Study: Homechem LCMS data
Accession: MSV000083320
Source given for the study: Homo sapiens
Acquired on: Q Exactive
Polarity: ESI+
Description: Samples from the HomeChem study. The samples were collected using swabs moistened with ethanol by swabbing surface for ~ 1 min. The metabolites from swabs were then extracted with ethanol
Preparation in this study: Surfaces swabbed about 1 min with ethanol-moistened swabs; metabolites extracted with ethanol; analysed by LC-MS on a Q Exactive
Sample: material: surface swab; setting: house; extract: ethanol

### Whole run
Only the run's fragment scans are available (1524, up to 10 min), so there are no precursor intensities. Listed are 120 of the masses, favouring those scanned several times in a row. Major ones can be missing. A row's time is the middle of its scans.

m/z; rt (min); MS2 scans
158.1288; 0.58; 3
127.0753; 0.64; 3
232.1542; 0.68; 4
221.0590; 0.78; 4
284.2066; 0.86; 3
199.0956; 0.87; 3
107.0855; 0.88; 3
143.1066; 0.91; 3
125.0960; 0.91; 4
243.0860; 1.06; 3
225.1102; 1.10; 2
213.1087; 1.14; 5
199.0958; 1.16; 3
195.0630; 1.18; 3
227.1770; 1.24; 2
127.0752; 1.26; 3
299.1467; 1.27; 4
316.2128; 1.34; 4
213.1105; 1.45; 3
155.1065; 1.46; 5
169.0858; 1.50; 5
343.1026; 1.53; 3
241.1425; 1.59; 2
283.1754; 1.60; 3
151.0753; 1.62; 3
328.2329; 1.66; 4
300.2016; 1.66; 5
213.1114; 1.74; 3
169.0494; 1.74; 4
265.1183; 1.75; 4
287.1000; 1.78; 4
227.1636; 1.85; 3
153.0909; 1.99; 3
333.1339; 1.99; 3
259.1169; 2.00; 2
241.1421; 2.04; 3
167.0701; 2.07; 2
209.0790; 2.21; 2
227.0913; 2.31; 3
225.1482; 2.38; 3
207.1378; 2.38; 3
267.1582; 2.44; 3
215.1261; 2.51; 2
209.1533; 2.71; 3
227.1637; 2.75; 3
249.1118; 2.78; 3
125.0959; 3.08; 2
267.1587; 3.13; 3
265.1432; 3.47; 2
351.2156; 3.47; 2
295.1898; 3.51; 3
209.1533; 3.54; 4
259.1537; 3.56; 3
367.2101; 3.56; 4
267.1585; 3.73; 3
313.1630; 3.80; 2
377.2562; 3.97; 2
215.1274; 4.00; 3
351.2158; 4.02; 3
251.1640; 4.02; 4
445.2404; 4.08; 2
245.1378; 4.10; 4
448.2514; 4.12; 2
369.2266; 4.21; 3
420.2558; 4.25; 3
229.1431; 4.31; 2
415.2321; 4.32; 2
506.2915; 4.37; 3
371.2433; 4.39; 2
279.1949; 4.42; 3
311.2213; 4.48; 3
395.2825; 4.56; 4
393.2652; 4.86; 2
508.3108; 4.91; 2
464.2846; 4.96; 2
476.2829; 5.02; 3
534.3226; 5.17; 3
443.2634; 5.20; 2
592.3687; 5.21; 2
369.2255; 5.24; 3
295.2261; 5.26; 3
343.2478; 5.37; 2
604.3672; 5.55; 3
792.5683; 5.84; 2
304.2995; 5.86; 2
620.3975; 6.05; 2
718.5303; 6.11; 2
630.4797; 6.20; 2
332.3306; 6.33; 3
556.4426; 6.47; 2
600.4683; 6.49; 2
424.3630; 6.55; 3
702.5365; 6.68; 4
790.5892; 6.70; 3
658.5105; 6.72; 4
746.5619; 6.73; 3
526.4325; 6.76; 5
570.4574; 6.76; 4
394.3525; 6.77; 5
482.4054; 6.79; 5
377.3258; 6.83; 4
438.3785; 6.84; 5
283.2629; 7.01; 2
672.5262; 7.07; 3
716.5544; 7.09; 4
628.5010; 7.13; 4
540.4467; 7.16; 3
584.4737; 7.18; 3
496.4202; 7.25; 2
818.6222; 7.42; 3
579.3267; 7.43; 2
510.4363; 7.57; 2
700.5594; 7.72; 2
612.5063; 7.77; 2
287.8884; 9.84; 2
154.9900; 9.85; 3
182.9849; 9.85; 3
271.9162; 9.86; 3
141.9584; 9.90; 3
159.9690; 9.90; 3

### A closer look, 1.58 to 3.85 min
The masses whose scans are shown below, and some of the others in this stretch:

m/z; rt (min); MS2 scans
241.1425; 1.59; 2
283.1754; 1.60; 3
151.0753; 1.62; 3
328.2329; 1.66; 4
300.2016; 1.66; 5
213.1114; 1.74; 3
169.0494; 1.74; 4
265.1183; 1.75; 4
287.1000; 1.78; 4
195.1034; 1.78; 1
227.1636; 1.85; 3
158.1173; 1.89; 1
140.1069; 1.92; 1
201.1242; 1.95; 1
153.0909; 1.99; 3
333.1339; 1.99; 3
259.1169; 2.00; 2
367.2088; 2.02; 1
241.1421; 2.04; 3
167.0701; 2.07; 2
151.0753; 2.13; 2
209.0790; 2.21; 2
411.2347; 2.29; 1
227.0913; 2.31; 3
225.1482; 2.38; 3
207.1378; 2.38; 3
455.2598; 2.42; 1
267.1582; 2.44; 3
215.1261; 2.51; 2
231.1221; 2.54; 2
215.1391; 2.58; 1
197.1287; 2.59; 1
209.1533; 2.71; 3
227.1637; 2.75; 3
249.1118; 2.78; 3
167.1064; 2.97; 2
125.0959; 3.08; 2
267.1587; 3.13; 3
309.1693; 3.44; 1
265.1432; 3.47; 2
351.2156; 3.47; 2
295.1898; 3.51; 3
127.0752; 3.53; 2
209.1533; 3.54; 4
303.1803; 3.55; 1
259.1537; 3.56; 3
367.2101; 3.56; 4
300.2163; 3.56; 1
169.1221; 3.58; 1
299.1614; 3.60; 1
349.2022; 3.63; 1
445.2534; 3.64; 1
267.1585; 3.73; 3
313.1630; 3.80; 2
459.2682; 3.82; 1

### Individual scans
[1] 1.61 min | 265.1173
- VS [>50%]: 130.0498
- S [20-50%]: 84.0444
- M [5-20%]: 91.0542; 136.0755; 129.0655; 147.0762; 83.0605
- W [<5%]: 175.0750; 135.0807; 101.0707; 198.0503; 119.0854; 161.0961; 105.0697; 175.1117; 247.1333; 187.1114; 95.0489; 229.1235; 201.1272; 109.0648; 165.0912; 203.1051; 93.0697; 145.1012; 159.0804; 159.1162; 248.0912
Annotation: [M+H]+, C13H16N2O4, NC(=O)CCC(NC(=O)Cc1ccccc1)C(=O)O, Phenylacetylglutamine [level 2].
Peak formulas, by exact mass: 248.0912 = C13H14NO4+; 147.0762 = C5H11N2O3+ (piece *NC(CCC(N)=O)C(=O)O); 136.0755 = C8H10NO+ (piece *NC(=O)Cc1ccccc1); 130.0498 = C5H8NO3+ (piece *C(CCC(N)=O)C(=O)O); 129.0655 = C5H9N2O2+; 101.0707 = C4H9N2O+; 91.0542 = C7H7+ benzyl/tropylium; 84.0444 = C4H6NO+; 83.0605 = C4H7N2+

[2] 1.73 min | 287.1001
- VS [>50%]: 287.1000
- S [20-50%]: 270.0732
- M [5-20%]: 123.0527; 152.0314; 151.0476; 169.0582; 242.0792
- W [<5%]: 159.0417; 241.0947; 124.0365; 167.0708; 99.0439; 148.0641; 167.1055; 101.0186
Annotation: Appears at about the same time as scan 1, and together they fit one molecule, C13H16N2O4, as [M+H]+ there and [M+Na]+ here. Level 2: Phenylacetylglutamine | C13H16N2O4 | [M+Na]+ | NC(=O)CCC(NC(=O)Cc1ccccc1)C(=O)O.
Peak formulas, by exact mass: 287.1000 = precursor; 270.0732 = C13H13NNaO4+; 169.0582 = C5H10N2NaO3+; 152.0314 = C5H7NNaO3+; 151.0476 = C5H8N2NaO2+; 123.0527 = C4H8N2NaO+

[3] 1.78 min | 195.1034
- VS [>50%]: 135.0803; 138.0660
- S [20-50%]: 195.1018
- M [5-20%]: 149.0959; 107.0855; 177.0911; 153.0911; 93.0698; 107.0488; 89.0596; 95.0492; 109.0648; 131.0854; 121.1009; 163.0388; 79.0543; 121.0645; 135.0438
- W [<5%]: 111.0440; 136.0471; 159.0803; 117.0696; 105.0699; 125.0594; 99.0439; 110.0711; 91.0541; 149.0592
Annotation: Small ions: 153.0911 C9H13O2+, 149.0959 C10H13O+, 135.0803 C9H11O+, 131.0854 C10H11+, 109.0648 C7H9O+, 107.0855 C8H11+, 95.0492 C6H7O+, 93.0698 C7H9+, 89.0596 C4H9O2+, 79.0543 C6H7+.

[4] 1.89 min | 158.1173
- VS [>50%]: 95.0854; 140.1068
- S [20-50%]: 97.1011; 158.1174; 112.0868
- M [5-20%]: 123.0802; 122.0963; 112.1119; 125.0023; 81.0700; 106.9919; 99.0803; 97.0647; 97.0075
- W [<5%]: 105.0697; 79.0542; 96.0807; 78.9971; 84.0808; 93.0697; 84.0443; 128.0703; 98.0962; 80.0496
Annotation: Composition C8H16NO2+; not identified further. Confidence 1.00.
Peak formulas, by exact mass: 158.1174 = precursor; 140.1068 = C8H14NO+; 123.0802 = C8H11O+; 122.0963 = C8H12N+; 112.1119 = C7H14N+; 105.0697 = C8H9+; 99.0803 = C6H11O+; 97.1011 = C7H13+; 97.0647 = C6H9O+; 95.0854 = C7H11+; 81.0700 = C6H9+

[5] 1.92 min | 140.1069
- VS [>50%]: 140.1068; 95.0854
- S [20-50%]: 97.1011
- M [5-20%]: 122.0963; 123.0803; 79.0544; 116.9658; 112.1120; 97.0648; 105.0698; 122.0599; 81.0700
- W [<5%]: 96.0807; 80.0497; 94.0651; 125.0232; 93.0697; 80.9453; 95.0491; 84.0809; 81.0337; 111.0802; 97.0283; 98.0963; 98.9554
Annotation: Composition C8H14NO+; not identified further. Confidence 1.00.
Peak formulas, by exact mass: 140.1068 = precursor; 123.0803 = C8H11O+; 122.0963 = C8H12N+; 112.1120 = C7H14N+; 105.0698 = C8H9+; 97.1011 = C7H13+; 97.0648 = C6H9O+; 96.0807 = C6H10N+; 95.0854 = C7H11+; 94.0651 = C6H8N+; 81.0700 = C6H9+; 80.0497 = C5H6N+; 79.0544 = C6H7+

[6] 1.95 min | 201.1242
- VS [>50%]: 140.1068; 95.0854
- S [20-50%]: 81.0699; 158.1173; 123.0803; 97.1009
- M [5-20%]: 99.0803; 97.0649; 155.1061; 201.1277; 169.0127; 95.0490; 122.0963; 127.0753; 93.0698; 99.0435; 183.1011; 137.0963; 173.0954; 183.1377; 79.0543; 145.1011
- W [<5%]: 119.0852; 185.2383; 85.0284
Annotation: Composition C9H17N2O3+; not identified further. Confidence 1.00.
Peak formulas, by exact mass: 158.1173 = C8H16NO2+; 140.1068 = C8H14NO+; 127.0753 = C7H11O2+; 123.0803 = C8H11O+; 122.0963 = C8H12N+; 99.0803 = C6H11O+; 99.0435 = C5H7O2+; 97.1009 = C7H13+; 97.0649 = C6H9O+; 95.0854 = C7H11+; 95.0490 = C6H7O+; 93.0698 = C7H9+; 85.0284 = C4H5O2+; 81.0699 = C6H9+; 79.0543 = C6H7+

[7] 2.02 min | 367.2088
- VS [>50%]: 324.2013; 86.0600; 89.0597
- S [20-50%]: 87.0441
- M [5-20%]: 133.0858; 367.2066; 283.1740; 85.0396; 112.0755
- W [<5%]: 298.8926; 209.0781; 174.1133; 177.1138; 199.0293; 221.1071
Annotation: Small ions: 133.0858 C6H13O3+, 112.0755 C6H10NO+, 89.0597 C4H9O2+, 87.0441 C4H7O2+, 86.0600 C4H8NO+, 85.0396 C3H5N2O+. Often a marker: 133.0858 (polyethylene glycol unit), 89.0597 (polyethylene glycol unit); isomers are possible. Candidate ion formulas, none certain: C16H27N6O4+ 0.21.

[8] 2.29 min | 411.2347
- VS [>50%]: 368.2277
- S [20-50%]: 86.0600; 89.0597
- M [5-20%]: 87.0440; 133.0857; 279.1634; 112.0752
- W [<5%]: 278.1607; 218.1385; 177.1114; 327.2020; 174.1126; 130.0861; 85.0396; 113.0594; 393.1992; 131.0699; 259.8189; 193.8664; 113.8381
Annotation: Neutral losses: HNCO to 368.2277. Small ions: 133.0857 C6H13O3+, 89.0597 C4H9O2+, 87.0440 C4H7O2+, 86.0600 C4H8NO+. Often a marker: 133.0857 (polyethylene glycol unit), 89.0597 (polyethylene glycol unit); isomers are possible. Candidate ion formulas, none certain: C17H35N2O9+ 0.08.

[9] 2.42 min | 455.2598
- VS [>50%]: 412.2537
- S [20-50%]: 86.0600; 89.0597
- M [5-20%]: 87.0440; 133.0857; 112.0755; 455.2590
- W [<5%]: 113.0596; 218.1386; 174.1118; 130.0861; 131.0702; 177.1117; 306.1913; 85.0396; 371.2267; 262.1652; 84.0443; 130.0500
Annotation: Neutral losses: HNCO to 412.2537. Small ions: 133.0857 C6H13O3+, 112.0755 C6H10NO+, 89.0597 C4H9O2+, 87.0440 C4H7O2+, 86.0600 C4H8NO+. Often a marker: 89.0597 (polyethylene glycol unit); isomers are possible. Candidate ion formulas, none certain: C19H39N2O10+ 0.33.

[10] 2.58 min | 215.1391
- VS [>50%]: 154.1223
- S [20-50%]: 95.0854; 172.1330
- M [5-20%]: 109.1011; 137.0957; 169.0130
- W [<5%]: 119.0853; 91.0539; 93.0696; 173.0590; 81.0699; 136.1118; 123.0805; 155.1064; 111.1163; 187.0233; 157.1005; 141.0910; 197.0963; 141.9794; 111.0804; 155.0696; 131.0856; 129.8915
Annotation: Tentatively Dethiobiotin, CC1NC(=O)NC1CCCCCC(=O)O or a related isomer (C10H18N2O3, [M+H]+). This scan alone may not settle the call. Confidence 0.57.
Possible structures for C10H18N2O3 [M+H]+ (probability): Dethiobiotin, CC1NC(=O)NC1CCCCCC(=O)O: 44%; 2-[1-[(carbamoylamino)methyl]cyclohexyl]acetic acid, NC(=O)NCC1(CC(=O)O)CCCCC1: 10%; something else: 46%
Peak formulas, by exact mass: 172.1330 = C9H18NO2+; 154.1223 = C9H16NO+; 137.0957 = C9H13O+; 119.0853 = C9H11+; 109.1011 = C8H13+; 95.0854 = C7H11+

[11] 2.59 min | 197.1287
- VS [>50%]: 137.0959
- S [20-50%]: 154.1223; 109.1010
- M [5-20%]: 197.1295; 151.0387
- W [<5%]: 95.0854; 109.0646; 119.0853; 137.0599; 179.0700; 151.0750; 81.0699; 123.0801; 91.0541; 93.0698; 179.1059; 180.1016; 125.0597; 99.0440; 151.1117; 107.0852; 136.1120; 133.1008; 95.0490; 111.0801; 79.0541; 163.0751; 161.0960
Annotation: Appears at about the same time as scan 10, and together they fit one molecule, C10H18N2O3, as [M+H]+ there and [M+H-H2O]+ here. The ion is then C10H17N2O2+.
Peak formulas, by exact mass: 197.1295 = precursor; 154.1223 = C9H16NO+; 137.0959 = C9H13O+; 109.1010 = C8H13+; 109.0646 = C7H9O+; 95.0854 = C7H11+

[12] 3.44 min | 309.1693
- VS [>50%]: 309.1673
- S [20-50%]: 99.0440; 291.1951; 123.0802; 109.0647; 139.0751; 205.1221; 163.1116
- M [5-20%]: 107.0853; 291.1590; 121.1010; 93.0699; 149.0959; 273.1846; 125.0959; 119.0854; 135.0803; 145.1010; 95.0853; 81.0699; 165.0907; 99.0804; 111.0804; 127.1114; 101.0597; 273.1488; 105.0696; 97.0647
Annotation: Neutral losses: H2O to 291.1590, 2 H2O to 273.1488, C6H10O4 to 163.1116. Small ions: 163.1116 C11H15O+, 149.0959 C10H13O+, 145.1010 C11H13+, 135.0803 C9H11O+, 125.0959 C8H13O+, 123.0802 C8H11O+, 121.1010 C9H13+, 119.0854 C9H11+, 111.0804 C7H11O+, 109.0647 C7H9O+, 107.0853 C8H11+, 105.0696 C8H9+, 101.0597 C5H9O2+, 99.0804 C6H11O+, 99.0440 C5H7O2+, 97.0647 C6H9O+, 95.0853 C7H11+, 93.0699 C7H9+, 81.0699 C6H9+.

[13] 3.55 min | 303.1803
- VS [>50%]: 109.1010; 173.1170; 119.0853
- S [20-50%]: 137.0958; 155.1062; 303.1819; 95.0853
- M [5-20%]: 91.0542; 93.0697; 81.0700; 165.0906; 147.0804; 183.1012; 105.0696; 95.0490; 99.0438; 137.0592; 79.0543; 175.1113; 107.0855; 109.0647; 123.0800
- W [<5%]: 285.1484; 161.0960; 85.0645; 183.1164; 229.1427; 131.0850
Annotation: Ion C15H27O6+, likely [M+H]+ of C15H26O6; structure open. Confidence 0.93.
Peak formulas, by exact mass: 303.1819 = precursor; 229.1427 = C12H21O4+; 183.1164 = C14H15+; 183.1012 = C10H15O3+; 175.1113 = C12H15O+; 173.1170 = C9H17O3+; 165.0906 = C10H13O2+; 161.0960 = C11H13O+; 155.1062 = C9H15O2+; 147.0804 = C10H11O+; 137.0958 = C9H13O+; 137.0592 = C8H9O2+; 131.0850 = C10H11+; 123.0800 = C8H11O+; 119.0853 = C9H11+; 109.1010 = C8H13+; 109.0647 = C7H9O+; 107.0855 = C8H11+; 105.0696 = C8H9+; 99.0438 = C5H7O2+; 95.0853 = C7H11+; 95.0490 = C6H7O+; 93.0697 = C7H9+; 91.0542 = C7H7+; 85.0645 = C5H9O+; 81.0700 = C6H9+; 79.0543 = C6H7+

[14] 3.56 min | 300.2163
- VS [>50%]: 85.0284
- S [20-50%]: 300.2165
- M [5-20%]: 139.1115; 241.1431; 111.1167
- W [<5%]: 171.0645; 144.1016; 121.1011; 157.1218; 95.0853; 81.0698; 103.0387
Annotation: Fragments are those of a acylcarnitine. Mass fits CAR 9:1, C16H29NO4, as [M+H]+.
Peak formulas, by exact mass: 300.2165 = precursor; 241.1431 = C13H21O4+; 139.1115 = C9H15O+; 111.1167 = C8H15+; 85.0284 = C4H5O2+

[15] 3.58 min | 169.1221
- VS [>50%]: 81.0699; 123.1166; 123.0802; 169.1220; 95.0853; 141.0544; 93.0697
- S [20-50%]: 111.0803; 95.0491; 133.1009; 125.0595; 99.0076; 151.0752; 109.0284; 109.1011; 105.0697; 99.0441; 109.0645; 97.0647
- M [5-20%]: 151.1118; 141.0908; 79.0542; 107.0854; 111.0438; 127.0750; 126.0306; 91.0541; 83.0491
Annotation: Ion C10H17O2+, likely [M+H]+ of C10H16O2; structure open. Confidence 0.76.
Peak formulas, by exact mass: 169.1220 = precursor; 151.1118 = C10H15O+; 141.0908 = C8H13O2+; 133.1009 = C10H13+; 127.0750 = C7H11O2+; 125.0595 = C7H9O2+; 123.1166 = C9H15+; 123.0802 = C8H11O+; 111.0803 = C7H11O+; 111.0438 = C6H7O2+; 109.1011 = C8H13+; 109.0645 = C7H9O+; 107.0854 = C8H11+; 105.0697 = C8H9+; 99.0441 = C5H7O2+; 97.0647 = C6H9O+; 95.0853 = C7H11+; 95.0491 = C6H7O+; 93.0697 = C7H9+; 91.0541 = C7H7+; 83.0491 = C5H7O+; 81.0699 = C6H9+; 79.0542 = C6H7+

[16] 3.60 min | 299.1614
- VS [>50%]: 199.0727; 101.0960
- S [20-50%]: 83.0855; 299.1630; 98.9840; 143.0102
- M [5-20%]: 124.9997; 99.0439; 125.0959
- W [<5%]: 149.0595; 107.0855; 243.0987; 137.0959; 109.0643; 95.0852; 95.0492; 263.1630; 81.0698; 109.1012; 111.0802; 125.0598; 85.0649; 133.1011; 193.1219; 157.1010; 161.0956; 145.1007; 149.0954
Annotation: Tentative: Bis(2-butoxyethyl) hydrogen phosphate (C12H27O6P, [M+H]+), CCCCOCCOP(=O)(O)OCCOCCCC, or a close isomer.
Peak formulas, by exact mass: 299.1630 = precursor; 243.0987 = C8H20O6P+; 199.0727 = C6H16O5P+; 143.0102 = C2H8O5P+; 101.0960 = C6H13O+; 98.9840 = H4O4P+; 83.0855 = C6H11+

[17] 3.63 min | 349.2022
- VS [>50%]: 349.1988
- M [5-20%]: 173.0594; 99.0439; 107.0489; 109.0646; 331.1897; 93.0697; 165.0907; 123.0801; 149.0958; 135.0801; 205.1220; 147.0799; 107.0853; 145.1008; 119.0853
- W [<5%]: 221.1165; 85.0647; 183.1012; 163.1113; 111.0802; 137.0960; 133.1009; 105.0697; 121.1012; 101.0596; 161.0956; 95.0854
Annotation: Best ion formula, uncertain: C20H29O5+. Another ion of the same compound would help confirm this. Confidence 0.60.
Peak formulas, by exact mass: 349.1988 = precursor; 331.1897 = C20H27O4+; 221.1165 = C13H17O3+; 205.1220 = C13H17O2+; 183.1012 = C10H15O3+; 173.0594 = C11H9O2+; 165.0907 = C10H13O2+; 163.1113 = C11H15O+; 161.0956 = C11H13O+; 149.0958 = C10H13O+; 147.0799 = C10H11O+; 145.1008 = C11H13+; 137.0960 = C9H13O+; 135.0801 = C9H11O+; 133.1009 = C10H13+; 123.0801 = C8H11O+; 121.1012 = C9H13+; 119.0853 = C9H11+; 111.0802 = C7H11O+; 109.0646 = C7H9O+; 107.0853 = C8H11+; 107.0489 = C7H7O+; 105.0697 = C8H9+; 101.0596 = C5H9O2+; 99.0439 = C5H7O2+; 95.0854 = C7H11+; 93.0697 = C7H9+; 85.0647 = C5H9O+

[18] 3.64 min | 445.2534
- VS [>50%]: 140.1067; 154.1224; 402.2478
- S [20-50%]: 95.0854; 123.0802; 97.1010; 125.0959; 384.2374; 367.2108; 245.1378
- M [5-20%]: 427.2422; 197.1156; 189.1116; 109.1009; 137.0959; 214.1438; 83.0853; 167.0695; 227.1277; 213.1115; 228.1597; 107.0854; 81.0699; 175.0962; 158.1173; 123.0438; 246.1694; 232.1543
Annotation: Ion C21H37N2O8+, likely [M+H]+ of C21H36N2O8; structure open. Confidence 0.93.
Peak formulas, by exact mass: 427.2422 = C21H35N2O7+; 402.2478 = C20H36NO7+; 384.2374 = C20H34NO6+; 367.2108 = C20H31O6+; 246.1694 = C12H24NO4+; 245.1378 = C12H21O5+; 232.1543 = C11H22NO4+; 228.1597 = C12H22NO3+; 227.1277 = C12H19O4+; 214.1438 = C11H20NO3+; 213.1115 = C11H17O4+; 189.1116 = C9H17O4+; 175.0962 = C8H15O4+; 167.0695 = C9H11O3+; 158.1173 = C8H16NO2+; 154.1224 = C9H16NO+; 140.1067 = C8H14NO+; 137.0959 = C9H13O+; 125.0959 = C8H13O+; 123.0802 = C8H11O+; 123.0438 = C7H7O2+; 109.1009 = C8H13+; 107.0854 = C8H11+; 97.1010 = C7H13+; 95.0854 = C7H11+; 83.0853 = C6H11+; 81.0699 = C6H9+

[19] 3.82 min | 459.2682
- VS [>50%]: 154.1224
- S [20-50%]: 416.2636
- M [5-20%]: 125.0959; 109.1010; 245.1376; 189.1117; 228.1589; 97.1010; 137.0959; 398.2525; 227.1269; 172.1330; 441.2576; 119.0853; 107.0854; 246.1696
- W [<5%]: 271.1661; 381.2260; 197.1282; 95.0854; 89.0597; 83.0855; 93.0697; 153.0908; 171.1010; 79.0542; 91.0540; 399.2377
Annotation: Ion C22H39N2O8+, likely [M+H]+ of C22H38N2O8; structure open. Confidence 0.92.
Peak formulas, by exact mass: 441.2576 = C22H37N2O7+; 416.2636 = C21H38NO7+; 398.2525 = C21H36NO6+; 381.2260 = C21H33O6+; 271.1661 = C13H23N2O4+; 246.1696 = C12H24NO4+; 245.1376 = C12H21O5+; 228.1589 = C12H22NO3+; 227.1269 = C12H19O4+; 189.1117 = C9H17O4+; 172.1330 = C9H18NO2+; 154.1224 = C9H16NO+; 137.0959 = C9H13O+; 125.0959 = C8H13O+; 119.0853 = C9H11+; 109.1010 = C8H13+; 107.0854 = C8H11+; 97.1010 = C7H13+

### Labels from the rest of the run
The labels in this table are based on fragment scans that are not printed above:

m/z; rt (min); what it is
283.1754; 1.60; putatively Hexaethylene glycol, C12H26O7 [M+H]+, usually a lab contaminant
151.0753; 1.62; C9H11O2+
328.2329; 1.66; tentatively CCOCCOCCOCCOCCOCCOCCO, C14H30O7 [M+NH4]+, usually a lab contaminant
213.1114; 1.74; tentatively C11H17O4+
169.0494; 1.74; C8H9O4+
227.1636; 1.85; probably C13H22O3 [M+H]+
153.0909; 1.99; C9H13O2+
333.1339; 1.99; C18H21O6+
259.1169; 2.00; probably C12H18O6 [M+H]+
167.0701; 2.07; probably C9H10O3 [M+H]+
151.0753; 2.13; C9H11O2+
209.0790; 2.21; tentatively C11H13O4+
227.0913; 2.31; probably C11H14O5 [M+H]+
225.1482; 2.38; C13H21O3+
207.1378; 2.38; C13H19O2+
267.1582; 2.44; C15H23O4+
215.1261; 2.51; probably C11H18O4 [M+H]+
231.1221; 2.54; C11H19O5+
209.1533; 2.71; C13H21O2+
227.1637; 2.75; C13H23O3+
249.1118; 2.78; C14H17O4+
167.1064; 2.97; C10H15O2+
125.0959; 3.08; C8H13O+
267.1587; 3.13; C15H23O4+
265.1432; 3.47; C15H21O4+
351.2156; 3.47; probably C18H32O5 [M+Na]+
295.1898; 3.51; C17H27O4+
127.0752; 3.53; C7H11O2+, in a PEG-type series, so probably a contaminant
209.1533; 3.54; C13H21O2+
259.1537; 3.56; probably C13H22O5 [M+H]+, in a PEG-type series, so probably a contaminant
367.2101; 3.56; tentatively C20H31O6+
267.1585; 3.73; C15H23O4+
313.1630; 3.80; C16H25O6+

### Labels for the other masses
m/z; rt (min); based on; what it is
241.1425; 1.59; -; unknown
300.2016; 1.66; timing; probably [M+NH4]+ of the molecule that gives 283.1754 (putatively Hexaethylene glycol), usually a lab contaminant
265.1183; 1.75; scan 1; putatively Phenylacetylglutamine, C13H16N2O4 [M+H]+
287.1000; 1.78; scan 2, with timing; probably [M+Na]+ of the molecule that gives 265.1183 (putatively Phenylacetylglutamine)
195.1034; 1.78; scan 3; unknown
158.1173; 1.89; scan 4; C8H16NO2+
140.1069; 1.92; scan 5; C8H14NO+
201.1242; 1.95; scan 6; C9H17N2O3+
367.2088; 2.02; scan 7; unknown
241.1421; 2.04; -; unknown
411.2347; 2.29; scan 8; unknown
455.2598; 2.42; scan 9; unknown
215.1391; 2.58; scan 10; tentatively Dethiobiotin or an isomer, C10H18N2O3 [M+H]+
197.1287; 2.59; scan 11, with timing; probably [M+H-H2O]+ of the molecule that gives 215.1391 (tentatively Dethiobiotin or an isomer)
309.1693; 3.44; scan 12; unknown
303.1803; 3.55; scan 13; probably C15H26O6 [M+H]+, in a PEG-type series, so probably a contaminant
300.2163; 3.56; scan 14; CAR 9:1, C16H29NO4 [M+H]+
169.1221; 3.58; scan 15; probably C10H16O2 [M+H]+
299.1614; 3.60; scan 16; tentatively Bis(2-butoxyethyl) hydrogen phosphate or an isomer, C12H27O6P [M+H]+, usually a lab contaminant
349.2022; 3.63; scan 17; tentatively C20H29O5+
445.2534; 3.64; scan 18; probably C21H36N2O8 [M+H]+
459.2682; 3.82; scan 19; probably C22H38N2O8 [M+H]+

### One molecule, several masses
- At 1.60 min, 2 masses probably come from one molecule, putatively Hexaethylene glycol (C12H26O7), usually a lab contaminant: 283.1754 [M+H]+ and 300.2016 [M+NH4]+.
- At 1.75 min, 2 masses probably come from one molecule, putatively Phenylacetylglutamine (C13H16N2O4): 265.1183 [M+H]+ and 287.1000 [M+Na]+.
- At 2.58 min, 2 masses probably come from one molecule, tentatively Dethiobiotin or an isomer (C10H18N2O3): 215.1391 [M+H]+ and 197.1287 [M+H-H2O]+.